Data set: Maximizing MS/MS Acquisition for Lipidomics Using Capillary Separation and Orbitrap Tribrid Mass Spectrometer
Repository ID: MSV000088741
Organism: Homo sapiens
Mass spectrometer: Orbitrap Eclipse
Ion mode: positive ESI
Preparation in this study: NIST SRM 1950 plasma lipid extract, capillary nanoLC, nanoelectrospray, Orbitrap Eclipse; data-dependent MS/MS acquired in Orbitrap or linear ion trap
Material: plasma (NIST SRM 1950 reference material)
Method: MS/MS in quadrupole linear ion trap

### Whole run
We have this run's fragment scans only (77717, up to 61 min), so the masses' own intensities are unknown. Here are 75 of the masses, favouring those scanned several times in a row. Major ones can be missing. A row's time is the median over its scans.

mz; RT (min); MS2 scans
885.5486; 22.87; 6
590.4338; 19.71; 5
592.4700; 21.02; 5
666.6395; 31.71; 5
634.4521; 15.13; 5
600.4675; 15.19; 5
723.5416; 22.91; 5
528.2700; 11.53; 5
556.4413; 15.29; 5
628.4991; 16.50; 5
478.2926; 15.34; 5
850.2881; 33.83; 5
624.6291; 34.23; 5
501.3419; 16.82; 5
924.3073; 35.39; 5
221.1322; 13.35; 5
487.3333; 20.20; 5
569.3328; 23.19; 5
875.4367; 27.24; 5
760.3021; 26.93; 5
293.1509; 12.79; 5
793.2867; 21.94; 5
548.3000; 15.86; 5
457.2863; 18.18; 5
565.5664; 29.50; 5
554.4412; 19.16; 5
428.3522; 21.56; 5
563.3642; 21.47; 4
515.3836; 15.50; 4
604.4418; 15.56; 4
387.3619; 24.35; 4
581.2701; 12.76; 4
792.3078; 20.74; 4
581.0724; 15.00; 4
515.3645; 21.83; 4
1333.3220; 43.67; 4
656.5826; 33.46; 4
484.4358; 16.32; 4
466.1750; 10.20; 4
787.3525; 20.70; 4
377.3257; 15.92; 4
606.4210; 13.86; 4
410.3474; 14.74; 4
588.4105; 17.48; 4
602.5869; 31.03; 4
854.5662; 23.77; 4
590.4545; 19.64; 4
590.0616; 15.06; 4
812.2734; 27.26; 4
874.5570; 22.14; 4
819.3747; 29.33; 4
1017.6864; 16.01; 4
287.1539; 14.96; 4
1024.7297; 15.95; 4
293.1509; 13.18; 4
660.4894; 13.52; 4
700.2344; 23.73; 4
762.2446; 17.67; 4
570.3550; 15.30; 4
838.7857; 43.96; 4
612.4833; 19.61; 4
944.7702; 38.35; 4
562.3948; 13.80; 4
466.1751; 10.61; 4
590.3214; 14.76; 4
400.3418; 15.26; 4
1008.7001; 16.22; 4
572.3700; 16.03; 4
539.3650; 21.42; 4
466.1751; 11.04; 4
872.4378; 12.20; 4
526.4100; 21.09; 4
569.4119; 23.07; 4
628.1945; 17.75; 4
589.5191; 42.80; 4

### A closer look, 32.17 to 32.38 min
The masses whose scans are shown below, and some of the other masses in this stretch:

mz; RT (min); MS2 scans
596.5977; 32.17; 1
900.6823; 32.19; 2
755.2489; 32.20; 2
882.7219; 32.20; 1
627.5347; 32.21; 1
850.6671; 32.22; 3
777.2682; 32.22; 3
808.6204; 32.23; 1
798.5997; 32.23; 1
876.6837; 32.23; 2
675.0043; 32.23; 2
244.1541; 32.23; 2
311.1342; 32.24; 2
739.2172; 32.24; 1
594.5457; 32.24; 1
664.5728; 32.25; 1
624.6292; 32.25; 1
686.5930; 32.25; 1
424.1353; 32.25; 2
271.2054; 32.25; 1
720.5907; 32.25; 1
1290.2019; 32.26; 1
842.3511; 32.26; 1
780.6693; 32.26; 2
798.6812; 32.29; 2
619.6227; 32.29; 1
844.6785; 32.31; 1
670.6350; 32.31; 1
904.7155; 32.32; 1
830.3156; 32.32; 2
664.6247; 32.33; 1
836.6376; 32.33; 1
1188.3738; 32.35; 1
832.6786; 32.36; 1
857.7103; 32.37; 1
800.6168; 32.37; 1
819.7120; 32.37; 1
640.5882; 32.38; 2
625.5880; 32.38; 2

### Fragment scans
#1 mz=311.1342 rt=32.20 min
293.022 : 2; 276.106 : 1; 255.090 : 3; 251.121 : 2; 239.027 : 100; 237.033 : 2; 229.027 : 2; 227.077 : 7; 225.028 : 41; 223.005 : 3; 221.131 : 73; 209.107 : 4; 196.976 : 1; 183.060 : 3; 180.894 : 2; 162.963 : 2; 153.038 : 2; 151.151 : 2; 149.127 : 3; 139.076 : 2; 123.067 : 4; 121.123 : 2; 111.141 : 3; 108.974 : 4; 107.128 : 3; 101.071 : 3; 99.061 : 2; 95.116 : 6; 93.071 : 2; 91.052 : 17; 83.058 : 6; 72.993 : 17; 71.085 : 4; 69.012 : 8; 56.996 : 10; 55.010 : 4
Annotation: Reads as siloxane background ion. This scan alone may not settle the call. (p = 0.93)

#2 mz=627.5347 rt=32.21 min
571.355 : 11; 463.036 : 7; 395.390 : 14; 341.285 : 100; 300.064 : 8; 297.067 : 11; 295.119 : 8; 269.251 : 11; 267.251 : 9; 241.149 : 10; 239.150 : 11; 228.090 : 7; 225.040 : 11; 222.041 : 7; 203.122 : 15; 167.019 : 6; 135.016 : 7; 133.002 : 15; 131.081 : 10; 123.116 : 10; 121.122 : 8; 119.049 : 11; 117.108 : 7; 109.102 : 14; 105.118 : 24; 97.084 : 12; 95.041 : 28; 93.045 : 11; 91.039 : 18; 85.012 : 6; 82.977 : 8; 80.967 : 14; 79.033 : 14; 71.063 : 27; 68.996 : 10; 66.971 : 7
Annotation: Unknown.

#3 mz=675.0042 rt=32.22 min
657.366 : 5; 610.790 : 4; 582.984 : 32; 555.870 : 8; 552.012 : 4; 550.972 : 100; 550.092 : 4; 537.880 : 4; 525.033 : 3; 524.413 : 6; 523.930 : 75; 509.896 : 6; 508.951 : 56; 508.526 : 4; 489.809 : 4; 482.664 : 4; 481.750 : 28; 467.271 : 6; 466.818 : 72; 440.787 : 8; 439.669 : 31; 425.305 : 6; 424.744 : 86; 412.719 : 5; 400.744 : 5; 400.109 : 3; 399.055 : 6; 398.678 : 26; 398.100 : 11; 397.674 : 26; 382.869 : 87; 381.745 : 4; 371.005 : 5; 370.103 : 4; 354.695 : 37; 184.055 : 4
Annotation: Reads as inorganic or metal-containing ion. (p = 0.65)

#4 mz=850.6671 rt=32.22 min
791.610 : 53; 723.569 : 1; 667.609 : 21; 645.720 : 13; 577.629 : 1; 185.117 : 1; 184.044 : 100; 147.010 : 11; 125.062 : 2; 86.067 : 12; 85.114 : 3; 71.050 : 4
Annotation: Ion formula probably C50H93NO7P+. This scan alone may not settle the call.

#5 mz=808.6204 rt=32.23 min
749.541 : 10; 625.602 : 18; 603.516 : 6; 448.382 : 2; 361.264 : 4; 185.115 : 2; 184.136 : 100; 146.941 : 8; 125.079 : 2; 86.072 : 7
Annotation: Ion formula probably C47H87NO7P+.

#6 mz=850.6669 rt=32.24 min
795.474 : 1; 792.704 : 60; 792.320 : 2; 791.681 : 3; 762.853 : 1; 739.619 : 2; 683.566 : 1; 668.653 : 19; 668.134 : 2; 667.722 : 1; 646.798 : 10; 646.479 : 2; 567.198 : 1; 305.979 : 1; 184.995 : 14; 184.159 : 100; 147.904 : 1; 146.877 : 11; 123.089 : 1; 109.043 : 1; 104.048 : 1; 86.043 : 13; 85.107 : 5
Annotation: Ion formula probably C50H93NO7P+. This scan alone may not settle the call. Some main peaks are unassigned, so the spectrum may be mixed.

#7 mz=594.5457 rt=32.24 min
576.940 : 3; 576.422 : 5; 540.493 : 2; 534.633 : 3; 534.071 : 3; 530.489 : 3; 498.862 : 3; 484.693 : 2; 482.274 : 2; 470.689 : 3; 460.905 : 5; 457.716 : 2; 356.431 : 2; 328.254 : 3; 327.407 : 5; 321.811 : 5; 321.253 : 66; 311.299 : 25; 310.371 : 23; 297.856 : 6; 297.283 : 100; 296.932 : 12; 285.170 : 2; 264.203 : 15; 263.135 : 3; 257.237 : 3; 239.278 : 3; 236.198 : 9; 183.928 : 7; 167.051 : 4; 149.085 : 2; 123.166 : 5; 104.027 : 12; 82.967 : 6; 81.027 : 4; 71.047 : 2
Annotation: Ion formula probably C37H72NO4+. Another ion of the same compound would help confirm this. Some main peaks are unassigned, so the spectrum may be mixed.

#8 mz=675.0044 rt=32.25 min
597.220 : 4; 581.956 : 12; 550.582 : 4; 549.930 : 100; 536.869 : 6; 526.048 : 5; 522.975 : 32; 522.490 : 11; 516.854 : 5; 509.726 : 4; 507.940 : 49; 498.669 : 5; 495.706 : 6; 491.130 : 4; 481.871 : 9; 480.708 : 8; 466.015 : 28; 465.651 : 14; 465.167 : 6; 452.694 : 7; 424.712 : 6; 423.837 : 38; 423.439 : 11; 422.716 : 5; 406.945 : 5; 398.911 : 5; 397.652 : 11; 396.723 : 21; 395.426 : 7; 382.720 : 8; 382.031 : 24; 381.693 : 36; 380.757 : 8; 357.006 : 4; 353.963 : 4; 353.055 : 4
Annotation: Reads as inorganic or metal-containing ion. (p = 0.65)

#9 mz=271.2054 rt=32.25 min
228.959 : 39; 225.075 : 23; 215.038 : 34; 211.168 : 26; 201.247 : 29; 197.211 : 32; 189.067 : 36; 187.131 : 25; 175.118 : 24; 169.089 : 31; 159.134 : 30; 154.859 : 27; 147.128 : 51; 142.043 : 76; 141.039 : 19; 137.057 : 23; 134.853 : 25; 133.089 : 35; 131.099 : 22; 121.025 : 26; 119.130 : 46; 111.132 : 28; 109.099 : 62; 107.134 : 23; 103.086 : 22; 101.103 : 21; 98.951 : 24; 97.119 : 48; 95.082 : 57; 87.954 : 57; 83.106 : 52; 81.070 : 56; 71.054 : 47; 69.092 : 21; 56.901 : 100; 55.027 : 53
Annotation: No confident match or formula.

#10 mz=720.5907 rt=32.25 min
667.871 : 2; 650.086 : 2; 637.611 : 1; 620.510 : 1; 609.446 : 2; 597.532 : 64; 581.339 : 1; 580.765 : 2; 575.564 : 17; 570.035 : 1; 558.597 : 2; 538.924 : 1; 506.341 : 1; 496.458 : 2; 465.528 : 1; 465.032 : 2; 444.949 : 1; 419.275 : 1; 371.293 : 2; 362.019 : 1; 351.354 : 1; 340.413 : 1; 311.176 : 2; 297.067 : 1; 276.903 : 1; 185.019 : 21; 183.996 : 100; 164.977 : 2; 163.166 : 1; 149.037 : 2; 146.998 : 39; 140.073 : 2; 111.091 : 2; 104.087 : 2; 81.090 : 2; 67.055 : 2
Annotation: Ion formula probably C40H83NO7P+. This scan alone may not settle the call.

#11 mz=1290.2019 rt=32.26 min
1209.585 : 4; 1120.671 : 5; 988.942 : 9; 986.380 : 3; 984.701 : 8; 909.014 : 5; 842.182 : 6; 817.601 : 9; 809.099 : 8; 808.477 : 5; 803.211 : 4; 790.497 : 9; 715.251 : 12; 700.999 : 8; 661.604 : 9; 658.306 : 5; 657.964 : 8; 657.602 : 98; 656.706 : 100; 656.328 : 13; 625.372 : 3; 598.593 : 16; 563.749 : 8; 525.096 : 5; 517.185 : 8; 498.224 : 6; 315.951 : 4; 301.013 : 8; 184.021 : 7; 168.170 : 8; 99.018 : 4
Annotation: Ion formula probably C82H158N2NaO6+. Another ion of the same compound would help confirm this. Some main peaks are unassigned, so the spectrum may be mixed.

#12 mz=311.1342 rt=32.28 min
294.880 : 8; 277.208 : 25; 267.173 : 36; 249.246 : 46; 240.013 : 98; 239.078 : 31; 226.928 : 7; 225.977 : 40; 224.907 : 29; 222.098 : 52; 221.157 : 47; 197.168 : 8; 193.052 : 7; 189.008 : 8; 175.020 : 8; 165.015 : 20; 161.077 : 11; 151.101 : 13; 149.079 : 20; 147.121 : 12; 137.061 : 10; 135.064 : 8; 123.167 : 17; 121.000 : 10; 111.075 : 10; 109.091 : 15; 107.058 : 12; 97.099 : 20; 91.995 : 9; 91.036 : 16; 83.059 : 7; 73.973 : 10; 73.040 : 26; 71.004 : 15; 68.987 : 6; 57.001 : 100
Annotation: Reads as siloxane background ion. This scan alone may not settle the call. (p = 0.93)

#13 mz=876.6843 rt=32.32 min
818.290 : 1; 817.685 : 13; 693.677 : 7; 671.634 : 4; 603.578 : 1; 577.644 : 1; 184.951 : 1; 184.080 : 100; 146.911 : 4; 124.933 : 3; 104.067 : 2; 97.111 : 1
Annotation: Ion formula probably C50H96NNaO7P+. Another ion of the same compound would help confirm this.

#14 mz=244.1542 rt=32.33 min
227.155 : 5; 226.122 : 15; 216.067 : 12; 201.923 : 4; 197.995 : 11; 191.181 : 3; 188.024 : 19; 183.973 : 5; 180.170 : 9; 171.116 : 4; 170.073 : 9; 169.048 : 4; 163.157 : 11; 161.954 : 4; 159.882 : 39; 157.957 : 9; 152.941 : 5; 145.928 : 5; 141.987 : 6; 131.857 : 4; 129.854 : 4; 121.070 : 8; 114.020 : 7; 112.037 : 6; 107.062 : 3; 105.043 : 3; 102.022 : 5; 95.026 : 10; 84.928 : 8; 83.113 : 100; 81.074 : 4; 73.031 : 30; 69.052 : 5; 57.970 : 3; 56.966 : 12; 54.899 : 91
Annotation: Ion formula probably C12H22NO4+. Some main peaks are unassigned, so the spectrum may be mixed.

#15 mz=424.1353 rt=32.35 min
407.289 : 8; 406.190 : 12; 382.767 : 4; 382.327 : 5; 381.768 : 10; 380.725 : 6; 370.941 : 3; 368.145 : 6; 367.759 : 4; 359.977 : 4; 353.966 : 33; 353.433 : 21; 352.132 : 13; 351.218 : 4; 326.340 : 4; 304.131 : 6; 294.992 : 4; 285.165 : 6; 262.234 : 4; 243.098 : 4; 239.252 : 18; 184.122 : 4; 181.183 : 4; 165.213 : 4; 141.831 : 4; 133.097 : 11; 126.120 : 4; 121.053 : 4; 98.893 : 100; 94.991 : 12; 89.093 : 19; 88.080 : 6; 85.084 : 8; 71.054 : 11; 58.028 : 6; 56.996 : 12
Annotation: No annotation.

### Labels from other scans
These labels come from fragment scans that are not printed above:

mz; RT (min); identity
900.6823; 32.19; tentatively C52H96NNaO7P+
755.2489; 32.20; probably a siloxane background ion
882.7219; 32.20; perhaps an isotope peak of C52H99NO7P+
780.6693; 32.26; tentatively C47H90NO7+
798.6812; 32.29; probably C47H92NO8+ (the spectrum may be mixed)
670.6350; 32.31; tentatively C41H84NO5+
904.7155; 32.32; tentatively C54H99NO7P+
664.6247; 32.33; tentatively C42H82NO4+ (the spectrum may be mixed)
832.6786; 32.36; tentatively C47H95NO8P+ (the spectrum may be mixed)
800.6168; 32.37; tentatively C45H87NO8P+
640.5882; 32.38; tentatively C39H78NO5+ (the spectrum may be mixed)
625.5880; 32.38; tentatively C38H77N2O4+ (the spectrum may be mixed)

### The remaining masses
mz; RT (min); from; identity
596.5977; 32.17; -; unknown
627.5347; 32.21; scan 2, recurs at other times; unknown (perhaps background, or a peak's tail)
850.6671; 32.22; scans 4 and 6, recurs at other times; tentatively C50H93NO7P+ (perhaps background, or a peak's tail)
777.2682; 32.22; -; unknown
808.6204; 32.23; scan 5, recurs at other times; tentatively C47H87NO7P+ (perhaps background, or a peak's tail)
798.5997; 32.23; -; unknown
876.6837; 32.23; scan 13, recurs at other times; tentatively C50H96NNaO7P+ (perhaps background, or a peak's tail)
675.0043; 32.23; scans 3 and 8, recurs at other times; probably an inorganic or metal-containing ion (perhaps background, or a peak's tail)
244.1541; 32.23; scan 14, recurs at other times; tentatively C12H22NO4+ (the spectrum may be mixed) (perhaps background, or a peak's tail)
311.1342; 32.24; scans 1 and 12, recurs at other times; probably a siloxane background ion (perhaps background, or a peak's tail)
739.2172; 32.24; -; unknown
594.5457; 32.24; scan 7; tentatively C37H72NO4+ (the spectrum may be mixed)
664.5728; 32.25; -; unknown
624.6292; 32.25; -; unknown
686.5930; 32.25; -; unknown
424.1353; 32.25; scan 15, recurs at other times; unknown (perhaps background, or a peak's tail)
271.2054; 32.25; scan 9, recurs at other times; unknown (perhaps background, or a peak's tail)
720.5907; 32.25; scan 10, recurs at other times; tentatively C40H83NO7P+ (perhaps background, or a peak's tail)
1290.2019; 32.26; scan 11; tentatively C82H158N2NaO6+ (the spectrum may be mixed)
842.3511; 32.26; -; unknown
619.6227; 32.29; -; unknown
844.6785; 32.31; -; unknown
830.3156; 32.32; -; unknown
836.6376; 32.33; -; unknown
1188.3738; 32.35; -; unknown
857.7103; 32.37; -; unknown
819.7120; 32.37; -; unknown